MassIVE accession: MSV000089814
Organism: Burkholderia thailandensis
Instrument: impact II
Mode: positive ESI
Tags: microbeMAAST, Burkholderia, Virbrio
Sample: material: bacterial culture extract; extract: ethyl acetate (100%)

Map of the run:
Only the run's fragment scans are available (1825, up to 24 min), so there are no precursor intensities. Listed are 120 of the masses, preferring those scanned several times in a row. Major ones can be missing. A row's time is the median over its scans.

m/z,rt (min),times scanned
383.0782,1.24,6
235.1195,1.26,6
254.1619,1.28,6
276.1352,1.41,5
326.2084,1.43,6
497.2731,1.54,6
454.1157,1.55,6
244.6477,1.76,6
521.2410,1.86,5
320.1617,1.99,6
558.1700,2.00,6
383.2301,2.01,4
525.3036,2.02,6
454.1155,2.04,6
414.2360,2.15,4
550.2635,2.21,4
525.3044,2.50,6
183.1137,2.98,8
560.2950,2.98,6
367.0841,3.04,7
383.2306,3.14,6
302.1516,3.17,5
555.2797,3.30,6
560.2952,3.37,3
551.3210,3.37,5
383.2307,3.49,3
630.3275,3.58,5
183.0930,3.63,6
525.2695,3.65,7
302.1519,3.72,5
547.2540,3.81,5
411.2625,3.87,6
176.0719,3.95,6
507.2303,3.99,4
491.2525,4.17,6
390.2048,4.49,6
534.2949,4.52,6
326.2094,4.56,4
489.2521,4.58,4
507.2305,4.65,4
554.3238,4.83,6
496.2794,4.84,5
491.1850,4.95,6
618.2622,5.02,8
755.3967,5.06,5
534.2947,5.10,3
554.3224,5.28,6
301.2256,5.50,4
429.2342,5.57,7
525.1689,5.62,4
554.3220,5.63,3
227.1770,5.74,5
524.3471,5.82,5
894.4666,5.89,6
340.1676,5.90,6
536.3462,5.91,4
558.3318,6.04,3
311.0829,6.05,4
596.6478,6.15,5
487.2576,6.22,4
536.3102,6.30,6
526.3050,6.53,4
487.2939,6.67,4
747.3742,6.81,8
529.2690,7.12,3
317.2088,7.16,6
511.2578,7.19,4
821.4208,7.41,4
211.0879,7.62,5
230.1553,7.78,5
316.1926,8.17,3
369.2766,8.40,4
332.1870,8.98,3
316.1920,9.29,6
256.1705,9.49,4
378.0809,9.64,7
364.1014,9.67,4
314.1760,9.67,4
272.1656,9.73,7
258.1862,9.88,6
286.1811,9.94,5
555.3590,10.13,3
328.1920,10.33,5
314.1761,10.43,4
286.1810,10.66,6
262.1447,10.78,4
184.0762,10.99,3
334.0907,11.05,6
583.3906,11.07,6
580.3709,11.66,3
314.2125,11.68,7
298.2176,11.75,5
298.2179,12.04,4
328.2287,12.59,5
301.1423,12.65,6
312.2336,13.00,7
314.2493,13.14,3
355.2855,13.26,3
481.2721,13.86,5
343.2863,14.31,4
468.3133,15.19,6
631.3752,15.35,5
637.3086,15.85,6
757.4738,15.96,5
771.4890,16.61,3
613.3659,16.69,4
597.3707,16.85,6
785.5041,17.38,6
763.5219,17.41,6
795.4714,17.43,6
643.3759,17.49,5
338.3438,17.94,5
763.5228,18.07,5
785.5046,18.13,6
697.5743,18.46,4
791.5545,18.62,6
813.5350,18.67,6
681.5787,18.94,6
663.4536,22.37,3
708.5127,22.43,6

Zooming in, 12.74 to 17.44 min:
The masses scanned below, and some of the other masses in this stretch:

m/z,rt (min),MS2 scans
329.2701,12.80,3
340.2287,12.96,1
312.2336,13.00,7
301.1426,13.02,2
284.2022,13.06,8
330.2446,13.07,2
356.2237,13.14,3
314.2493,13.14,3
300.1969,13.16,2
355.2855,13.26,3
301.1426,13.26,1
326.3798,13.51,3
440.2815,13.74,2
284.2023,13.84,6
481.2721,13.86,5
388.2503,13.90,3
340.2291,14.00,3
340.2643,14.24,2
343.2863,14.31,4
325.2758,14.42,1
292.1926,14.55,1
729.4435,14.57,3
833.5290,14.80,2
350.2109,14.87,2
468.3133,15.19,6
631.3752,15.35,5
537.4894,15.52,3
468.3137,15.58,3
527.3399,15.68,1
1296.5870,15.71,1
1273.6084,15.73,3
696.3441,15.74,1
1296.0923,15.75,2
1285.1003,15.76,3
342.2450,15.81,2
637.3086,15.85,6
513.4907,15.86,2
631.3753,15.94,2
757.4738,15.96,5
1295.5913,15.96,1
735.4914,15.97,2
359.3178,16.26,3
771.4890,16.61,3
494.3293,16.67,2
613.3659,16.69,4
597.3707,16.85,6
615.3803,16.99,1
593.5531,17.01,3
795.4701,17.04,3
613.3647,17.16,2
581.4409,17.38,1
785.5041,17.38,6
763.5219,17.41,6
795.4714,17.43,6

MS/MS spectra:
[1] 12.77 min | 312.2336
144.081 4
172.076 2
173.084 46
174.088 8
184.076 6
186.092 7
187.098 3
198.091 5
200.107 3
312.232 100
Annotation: [M+H]+ of C21H29NO; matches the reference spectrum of CCCCCCCCC=CCc1[nH]c2ccccc2c(=O)c1C. The spectrum does not place double bonds or branches.
Assigned peaks: 312.232 precursor; 200.107 C13H14NO+; 198.091 C13H12NO+; 186.092 C12H12NO+; 184.076 C12H10NO+; 172.076 C11H10NO+; 144.081 C10H10N+

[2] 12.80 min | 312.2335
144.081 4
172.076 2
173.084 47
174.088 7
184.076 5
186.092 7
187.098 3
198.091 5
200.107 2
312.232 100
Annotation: [M+H]+ of C21H29NO; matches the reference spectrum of CCCCCCCCC=CCc1[nH]c2ccccc2c(=O)c1C. Chain, branch and double-bond positions are not determined.
Assigned peaks: 312.232 precursor; 200.107 C13H14NO+; 198.091 C13H12NO+; 186.092 C12H12NO+; 184.076 C12H10NO+; 172.076 C11H10NO+; 144.081 C10H10N+

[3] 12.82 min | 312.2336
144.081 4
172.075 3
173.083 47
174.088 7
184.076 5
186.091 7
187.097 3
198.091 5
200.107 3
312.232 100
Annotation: Level 2: C21H29NO | [M+H]+ | CCCCCCCCC=CCc1[nH]c2ccccc2c(=O)c1C Branching and double-bond position are not determined by this spectrum.
Assigned peaks: 312.232 precursor; 200.107 C13H14NO+; 198.091 C13H12NO+; 186.091 C12H12NO+; 184.076 C12H10NO+; 172.075 C11H10NO+; 144.081 C10H10N+

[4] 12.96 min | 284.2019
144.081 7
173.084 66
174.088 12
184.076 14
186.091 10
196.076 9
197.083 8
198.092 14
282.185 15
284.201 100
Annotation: [M+H]+ of C19H25NO; best candidate, uncertain: 3-methyl-2-[(E)-non-2-enyl]-1H-quinolin-4-one, CCCCCCC=CCc1[nH]c2ccccc2c(=O)c1C. Confidence 0.60. Likely class: Quinolines and derivatives.
Assigned peaks: 284.201 precursor; 198.092 C13H12NO+; 186.091 C12H12NO+; 184.076 C12H10NO+; 144.081 C10H10N+
Chance of each structure for C19H25NO [M+H]+: 3-methyl-2-[(E)-non-2-enyl]-1H-quinolin-4-one, CCCCCCC=CCc1[nH]c2ccccc2c(=O)c1C: 0.60; 2-methyl-3-[(Z)-non-2-enyl]-1H-quinolin-4-one, CCCCCCC=CCc1c(C)[nH]c2ccccc2c1=O: 0.06; none of these: 0.34

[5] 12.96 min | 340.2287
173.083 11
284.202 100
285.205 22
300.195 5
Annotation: Likely formula C22H29NO2 ([M+H]+, ion C22H30NO2+). Confidence 0.70. Likely class: Quinolines and derivatives.
Assigned peaks: 300.195 C19H26NO2+; 284.202 C19H26NO+
Chance of each structure for C22H29NO2 [M+H]+: [3-methyl-2-[(E)-non-2-enyl]quinolin-4-yl] propanoate, CCCCCCC=CCc1nc2ccccc2c(OC(=O)CC)c1C: 0.12; C#CCOCCCCCCCCCc1cc(=O)c2ccccc2n1C (in silico): 0.04; none of these: 0.84

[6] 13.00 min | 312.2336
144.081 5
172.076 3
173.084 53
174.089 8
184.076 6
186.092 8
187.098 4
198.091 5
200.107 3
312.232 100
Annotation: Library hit: C(=CCc1[nH]c2ccccc2c(=O)c1C)CCCCCCCC; C21H29NO; [M+H]+. The spectrum does not place double bonds or branches.
Assigned peaks: 312.232 precursor; 200.107 C13H14NO+; 198.091 C13H12NO+; 186.092 C12H12NO+; 184.076 C12H10NO+; 172.076 C11H10NO+; 144.081 C10H10N+

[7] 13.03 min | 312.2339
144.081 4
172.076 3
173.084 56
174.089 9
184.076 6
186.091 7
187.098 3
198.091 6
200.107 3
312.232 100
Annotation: [M+H]+ of C21H29NO; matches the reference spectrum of C(=CCc1[nH]c2ccccc2c(=O)c1C)CCCCCCCC. The spectrum does not place double bonds or branches.
Assigned peaks: 312.232 precursor; 200.107 C13H14NO+; 198.091 C13H12NO+; 186.091 C12H12NO+; 184.076 C12H10NO+; 172.076 C11H10NO+; 144.081 C10H10N+

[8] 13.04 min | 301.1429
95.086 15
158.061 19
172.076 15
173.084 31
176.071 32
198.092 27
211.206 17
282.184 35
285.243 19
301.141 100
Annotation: Composition C16H22NaO4+; not identified further. Another ion of the same compound would help confirm this.

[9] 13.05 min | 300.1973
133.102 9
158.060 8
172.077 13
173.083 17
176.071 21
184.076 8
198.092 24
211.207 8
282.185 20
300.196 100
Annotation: Best formula C19H25NO2 as [M+H]+; not identified further.
Assigned peaks: 300.196 precursor; 282.185 C19H24NO+; 198.092 C13H12NO+; 184.076 C12H10NO+; 176.071 C10H10NO2+; 172.077 C11H10NO+; 158.060 C10H8NO+; 133.102 C10H13+

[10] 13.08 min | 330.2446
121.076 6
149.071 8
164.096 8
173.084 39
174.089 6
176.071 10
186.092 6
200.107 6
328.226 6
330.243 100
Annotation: Ion formula probably C21H32NO2+. Confidence 0.61.
Assigned peaks: 330.243 precursor; 200.107 C13H14NO+; 186.092 C12H12NO+; 176.071 C10H10NO2+
Chance of each structure for C21H31NO2 [M+H]+: 1-hydroxy-3-methyl-2-undecylquinolin-4-one, CCCCCCCCCCCc1c(C)c(=O)c2ccccc2n1O: 0.33; 1-hydroxy-2-methyl-3-undecylquinolin-4-one, CCCCCCCCCCCc1c(C)n(O)c2ccccc2c1=O: 0.07; 2-dodecyl-1-hydroxyquinolin-4-one, CCCCCCCCCCCCc1cc(=O)c2ccccc2n1O: 0.05; none of these: 0.55

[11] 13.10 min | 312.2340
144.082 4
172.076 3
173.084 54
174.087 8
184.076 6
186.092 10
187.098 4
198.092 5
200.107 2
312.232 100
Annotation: C21H29NO, [M+H]+, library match (level 2). SMILES CCCCCCCCC=CCc1[nH]c2ccccc2c(=O)c1C Chain isomers are possible.
Assigned peaks: 312.232 precursor; 200.107 C13H14NO+; 198.092 C13H12NO+; 186.092 C12H12NO+; 184.076 C12H10NO+; 172.076 C11H10NO+; 144.082 C10H10N+

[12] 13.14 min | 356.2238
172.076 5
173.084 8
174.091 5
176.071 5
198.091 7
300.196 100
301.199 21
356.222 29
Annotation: Ion formula probably C22H30NO3+. Confidence 0.81. Likely class: Quinolines and derivatives.
Assigned peaks: 356.222 precursor; 300.196 C19H26NO2+; 198.091 C13H12NO+; 176.071 C10H10NO2+; 174.091 C11H12NO+; 172.076 C11H10NO+

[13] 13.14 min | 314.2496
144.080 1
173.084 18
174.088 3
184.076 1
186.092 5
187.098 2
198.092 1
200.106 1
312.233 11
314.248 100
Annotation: Likely 3-methyl-2-undecyl-1H-quinolin-4-one, CCCCCCCCCCCc1[nH]c2ccccc2c(=O)c1C or a close isomer (C21H31NO, [M+H]+). Confidence 0.70. Likely class: Quinolines and derivatives.
Assigned peaks: 314.248 precursor; 200.106 C13H14NO+; 186.092 C12H12NO+; 144.080 C10H10N+

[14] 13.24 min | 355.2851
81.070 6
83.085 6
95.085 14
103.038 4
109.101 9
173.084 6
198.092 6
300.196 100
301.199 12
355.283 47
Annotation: Ion formula probably C21H39O4+. The call may need more than this one scan. Much of the strong signal is not assigned to this ion.

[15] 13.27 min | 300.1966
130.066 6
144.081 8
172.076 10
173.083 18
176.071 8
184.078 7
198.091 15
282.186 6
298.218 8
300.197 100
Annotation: Composition C19H26NO2+; not identified further. Confidence 1.00. Likely class: Quinolines and derivatives.
Assigned peaks: 300.197 precursor; 282.186 C19H24NO+; 198.091 C13H12NO+; 176.071 C10H10NO2+; 172.076 C11H10NO+; 144.081 C10H10N+; 130.066 C9H8N+

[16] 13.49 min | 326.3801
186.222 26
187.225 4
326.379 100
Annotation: [M]+ of C22H48N: Didecyl-dimethylammonium, CCCCCCCCCC[N+](C)(C)CCCCCCCCCC, or an isomer much like it. Confidence 0.96. Likely class: Organonitrogen compounds.
Assigned peaks: 326.379 precursor; 186.222 C12H28N+

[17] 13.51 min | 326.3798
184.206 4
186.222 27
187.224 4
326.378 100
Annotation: [M]+ of C22H48N: Didecyl-dimethylammonium, CCCCCCCCCC[N+](C)(C)CCCCCCCCCC, or an isomer much like it. Confidence 0.96. Likely class: Organonitrogen compounds.
Assigned peaks: 326.378 precursor; 186.222 C12H28N+; 184.206 C12H26N+

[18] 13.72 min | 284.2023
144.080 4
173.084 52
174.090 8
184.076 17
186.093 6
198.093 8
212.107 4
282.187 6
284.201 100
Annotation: Formula only (level 4): C19H25NO, [M+H]+.
Assigned peaks: 284.201 precursor; 212.107 C14H14NO+; 198.093 C13H12NO+; 186.093 C12H12NO+; 184.076 C12H10NO+; 144.080 C10H10N+

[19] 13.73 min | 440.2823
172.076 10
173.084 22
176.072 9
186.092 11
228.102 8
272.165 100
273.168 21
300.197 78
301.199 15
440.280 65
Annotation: [M+H]+ of C27H37NO4, probably CCN(CC)c1ccc(C(C2=C(O)CC(C)(C)CC2=O)C2C(=O)CC(C)(C)CC2=O)cc1. Confidence 0.75.
Assigned peaks: 440.280 precursor; 300.197 C19H26NO2+; 272.165 C17H22NO2+; 228.102 C14H14NO2+; 186.092 C12H12NO+; 176.072 C10H10NO2+; 172.076 C11H10NO+
Chance of each structure for C27H37NO4 [M+H]+: CCN(CC)c1ccc(C(C2=C(O)CC(C)(C)CC2=O)C2C(=O)CC(C)(C)CC2=O)cc1: 0.75; none of these: 0.25

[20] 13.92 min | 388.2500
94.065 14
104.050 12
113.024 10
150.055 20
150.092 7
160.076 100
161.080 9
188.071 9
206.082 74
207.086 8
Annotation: Formula candidates: C23H34NO4+ 0.82. If C23H34NO4+: assigned ions: 206.082 C11H12NO3+, 188.071 C11H10NO2+, 160.076 C10H10NO+, 150.092 C9H12NO+, 150.055 C8H8NO2+, 113.024 C5H5O3+, 104.050 C7H6N+, 94.065 C6H8N+.

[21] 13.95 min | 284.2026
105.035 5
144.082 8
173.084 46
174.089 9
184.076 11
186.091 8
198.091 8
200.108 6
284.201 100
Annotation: Composition C19H26NO+; not identified further. Confidence 1.00.
Assigned peaks: 284.201 precursor; 200.108 C13H14NO+; 198.091 C13H12NO+; 186.091 C12H12NO+; 184.076 C12H10NO+; 144.082 C10H10N+; 105.035 C7H5O+

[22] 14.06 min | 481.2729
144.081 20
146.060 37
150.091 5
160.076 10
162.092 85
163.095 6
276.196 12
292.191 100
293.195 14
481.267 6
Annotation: Ion formula probably C28H37N2O5+. Confidence 0.71.
Assigned peaks: 481.267 precursor; 292.191 C17H26NO3+; 276.196 C17H26NO2+; 162.092 C10H12NO+; 160.076 C10H10NO+; 150.091 C9H12NO+; 146.060 C9H8NO+; 144.081 C10H10N+

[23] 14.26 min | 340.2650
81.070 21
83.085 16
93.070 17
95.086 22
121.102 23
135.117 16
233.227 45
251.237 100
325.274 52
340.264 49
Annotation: Likely formula C23H33NO ([M+H]+, ion C23H34NO+). Confidence 0.88. Likely class: Quinolines and derivatives. A better scan would help confirm this.
Assigned peaks: 340.264 precursor; 251.237 C17H31O+; 233.227 C17H29+; 135.117 C10H15+; 121.102 C9H13+; 95.086 C7H11+; 93.070 C7H9+; 83.085 C6H11+; 81.070 C6H9+

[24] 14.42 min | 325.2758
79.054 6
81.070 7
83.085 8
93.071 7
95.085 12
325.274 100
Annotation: Likely formula C20H36O3 ([M+H]+, ion C20H37O3+). Confidence 0.70.
Assigned peaks: 325.274 precursor; 95.085 C7H11+; 93.071 C7H9+; 83.085 C6H11+; 81.070 C6H9+; 79.054 C6H7+

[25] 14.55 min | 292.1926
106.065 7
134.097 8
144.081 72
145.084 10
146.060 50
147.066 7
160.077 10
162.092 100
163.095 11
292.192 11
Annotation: Likely formula C17H25NO3 ([M+H]+, ion C17H26NO3+). Confidence 0.81.
Assigned peaks: 292.192 precursor; 162.092 C10H12NO+; 160.077 C10H10NO+; 146.060 C9H8NO+; 144.081 C10H10N+; 134.097 C9H12N+; 106.065 C7H8N+

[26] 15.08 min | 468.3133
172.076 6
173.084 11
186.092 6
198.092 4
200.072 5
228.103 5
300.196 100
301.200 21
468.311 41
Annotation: Formula candidates: C29H42NO4+ 0.63. The first would be C29H41NO4 as [M+H]+. If C29H42NO4+: fragment formulas: 300.196 C19H26NO2+, 228.103 C14H14NO2+, 200.072 C12H10NO2+, 198.092 C13H12NO+, 186.092 C12H12NO+, 172.076 C11H10NO+.

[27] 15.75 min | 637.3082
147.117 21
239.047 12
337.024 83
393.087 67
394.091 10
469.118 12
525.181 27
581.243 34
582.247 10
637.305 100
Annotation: Ion formula probably C33H51O8P2+. Confidence 0.58.
Assigned peaks: 637.305 precursor; 581.243 C29H43O8P2+; 525.181 C25H35O8P2+; 469.118 C21H27O8P2+; 393.087 C15H23O8P2+; 239.047 C11H12O4P+; 147.117 C11H15+
Chance of each structure for C33H50O8P2 [M+H]+: CC(C)(C)c1ccc(OP2(=O)OCC3(CO2)COP(=O)(Oc2ccc(C(C)(C)C)cc2C(C)(C)C)OC3)c(C(C)(C)C)c1: 0.47; none of these: 0.53

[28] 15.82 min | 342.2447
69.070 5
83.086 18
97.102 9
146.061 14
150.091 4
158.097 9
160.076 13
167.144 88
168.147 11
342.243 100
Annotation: Likely formula C22H31NO2 ([M+H]+, ion C22H32NO2+). Confidence 0.72.
Assigned peaks: 342.243 precursor; 167.144 C11H19O+; 160.076 C10H10NO+; 158.097 C11H12N+; 150.091 C9H12NO+; 146.061 C9H8NO+; 97.102 C7H13+; 83.086 C6H11+; 69.070 C5H9+

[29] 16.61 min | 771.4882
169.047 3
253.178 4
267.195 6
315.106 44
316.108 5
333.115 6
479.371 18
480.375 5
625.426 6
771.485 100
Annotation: Likely formula C39H72O13 ([M+Na]+, ion C39H72NaO13+). Confidence 0.84.
Assigned peaks: 771.485 precursor; 625.426 C33H62NaO9+; 169.047 C6H10NaO4+
Chance of each structure for C39H72O13 [M+Na]+: CCCCCCCCCCCC(CC(=O)OC(CCCCCCCCCC)CC(=O)O)OC1OC(C)C(O)C(O)C1OC1OC(C)C(O)C(O)C1O (in silico): 0.13; CCCCCCCCCCCC(CC(=O)O)OC(=O)CC(CCCCCCCCCC)OC1OC(C)C(O)C(O)C1OC1OC(C)C(O)C(O)C1O (in silico): 0.04; none of these: 0.83

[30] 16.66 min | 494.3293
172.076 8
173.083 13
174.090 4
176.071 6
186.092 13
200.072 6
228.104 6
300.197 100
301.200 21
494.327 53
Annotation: Formula candidates: C28H48NO4S+ 0.25.

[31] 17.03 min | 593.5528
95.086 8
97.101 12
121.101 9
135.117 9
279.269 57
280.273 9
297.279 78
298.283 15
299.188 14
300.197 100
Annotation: Ion formula probably C38H73O4+. Confidence 0.82.
Assigned peaks: 297.279 C19H37O2+; 279.269 C19H35O+; 135.117 C10H15+; 121.101 C9H13+; 97.101 C7H13+; 95.086 C7H11+

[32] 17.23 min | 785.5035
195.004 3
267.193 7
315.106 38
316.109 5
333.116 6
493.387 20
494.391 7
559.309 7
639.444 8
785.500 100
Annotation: Likely CCCCCCCCCCCC(CC(=O)O)OC(=O)CC(CCCCCCCCCCC)OC1OC(C)C(O)C(O)C1OC1OC(C)C(O)C(O)C1O or a close isomer (C40H74O13, [M+Na]+). Confidence 0.72. Likely class: Fatty Acyls.
Assigned peaks: 785.500 precursor; 639.444 C34H64NaO9+; 267.193 C14H28NaO3+

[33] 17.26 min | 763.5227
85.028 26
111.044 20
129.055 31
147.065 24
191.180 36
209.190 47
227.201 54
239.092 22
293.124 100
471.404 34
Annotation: Comes out with scan 32, and the two masses fit one molecule, C40H74O13, as [M+Na]+ there and [M+H]+ here. Tentatively CCCCCCCCCCCC(CC(=O)O)OC(=O)CC(CCCCCCCCCCC)OC1OC(C)C(O)C(O)C1OC1OC(C)C(O)C(O)C1O or a related isomer (C40H74O13, [M+H]+). Confidence 0.55. Likely class: Fatty Acyls.
Assigned peaks: 471.404 C28H55O5+; 293.124 C12H21O8+; 239.092 C12H15O5+; 227.201 C14H27O2+; 209.190 C14H25O+; 191.180 C14H23+; 147.065 C6H11O4+; 129.055 C6H9O3+; 111.044 C6H7O2+; 85.028 C4H5O2+

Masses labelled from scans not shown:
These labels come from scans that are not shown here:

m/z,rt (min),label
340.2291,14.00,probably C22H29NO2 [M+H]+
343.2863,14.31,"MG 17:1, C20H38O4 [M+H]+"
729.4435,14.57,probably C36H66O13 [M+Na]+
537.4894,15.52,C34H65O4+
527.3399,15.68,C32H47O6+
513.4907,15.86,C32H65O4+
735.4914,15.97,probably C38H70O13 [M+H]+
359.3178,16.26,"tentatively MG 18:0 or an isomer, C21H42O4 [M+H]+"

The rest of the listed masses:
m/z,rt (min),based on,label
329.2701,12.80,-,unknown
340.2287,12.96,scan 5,probably C22H29NO2 [M+H]+
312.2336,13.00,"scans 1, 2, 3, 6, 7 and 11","putatively CCCCCCCCC=CCc1[nH]c2ccccc2c(=O)c1C or an isomer, C21H29NO [M+H]+"
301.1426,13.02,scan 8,probably C16H22NaO4+
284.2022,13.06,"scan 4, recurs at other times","tentatively 3-methyl-2-[(E)-non-2-enyl]-1H-quinolin-4-one, C19H25NO [M+H]+ (perhaps background, or a peak's tail)"
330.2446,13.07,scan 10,tentatively C21H32NO2+
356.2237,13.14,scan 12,tentatively C22H30NO3+
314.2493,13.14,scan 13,"likely 3-methyl-2-undecyl-1H-quinolin-4-one or an isomer, C21H31NO [M+H]+"
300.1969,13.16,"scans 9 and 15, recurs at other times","probably C19H25NO2 [M+H]+ (perhaps background, or a peak's tail)"
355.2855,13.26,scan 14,tentatively C21H39O4+ (the spectrum may be mixed)
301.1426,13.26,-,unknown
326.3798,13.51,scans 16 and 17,"Didecyl-dimethylammonium or an isomer, C22H48N [M]+, usually a lab contaminant"
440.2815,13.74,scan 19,"likely CCN(CC)c1ccc(C(C2=C(O)CC(C)(C)CC2=O)C2C(=O)CC(C)(C)CC2=O)cc1, C27H37NO4 [M+H]+"
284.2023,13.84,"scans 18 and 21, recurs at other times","probably C19H25NO [M+H]+ (perhaps background, or a peak's tail)"
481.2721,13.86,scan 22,tentatively C28H37N2O5+
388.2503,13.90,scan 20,unknown
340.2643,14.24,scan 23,probably C23H33NO [M+H]+
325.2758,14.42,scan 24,probably C20H36O3 [M+H]+
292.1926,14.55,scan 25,probably C17H25NO3 [M+H]+
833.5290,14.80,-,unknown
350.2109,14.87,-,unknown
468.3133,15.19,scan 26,unknown
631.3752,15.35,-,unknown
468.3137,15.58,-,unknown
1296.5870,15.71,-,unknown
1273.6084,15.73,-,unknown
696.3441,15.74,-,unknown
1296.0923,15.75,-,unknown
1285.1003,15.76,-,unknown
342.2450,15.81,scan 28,probably C22H31NO2 [M+H]+
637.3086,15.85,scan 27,tentatively C33H51O8P2+
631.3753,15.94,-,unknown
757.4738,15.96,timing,probably [M+Na]+ of the molecule that gives 735.4914 (C38H70O13)
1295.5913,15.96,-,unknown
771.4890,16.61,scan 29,probably C39H72O13 [M+Na]+
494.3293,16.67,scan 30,unknown
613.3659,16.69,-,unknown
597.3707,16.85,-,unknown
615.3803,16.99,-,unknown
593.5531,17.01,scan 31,tentatively C38H73O4+
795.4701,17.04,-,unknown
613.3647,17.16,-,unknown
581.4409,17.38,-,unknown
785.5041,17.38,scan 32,"likely CCCCCCCCCCCC(CC(=O)O)OC(=O)CC(CCCCCCCCCCC)OC1OC(C)C(O)C(O)C1OC1OC(C)C(O)C(O)C1O or an isomer, C40H74O13 [M+Na]+"
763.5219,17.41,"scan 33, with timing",probably [M+H]+ of the molecule that gives 785.5041 (C40H74O13)
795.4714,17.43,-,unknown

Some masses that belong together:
- At 15.97 min, 2 masses probably come from one molecule, C38H70O13: 735.4914 [M+H]+ and 757.4738 [M+Na]+.
- At 17.38 min, 2 masses probably come from one molecule, likely CCCCCCCCCCCC(CC(=O)O)OC(=O)CC(CCCCCCCCCCC)OC1OC(C)C(O)C(O)C1OC1OC(C)C(O)C(O)C1O or an isomer (C40H74O13): 785.5041 [M+Na]+ and 763.5219 [M+H]+.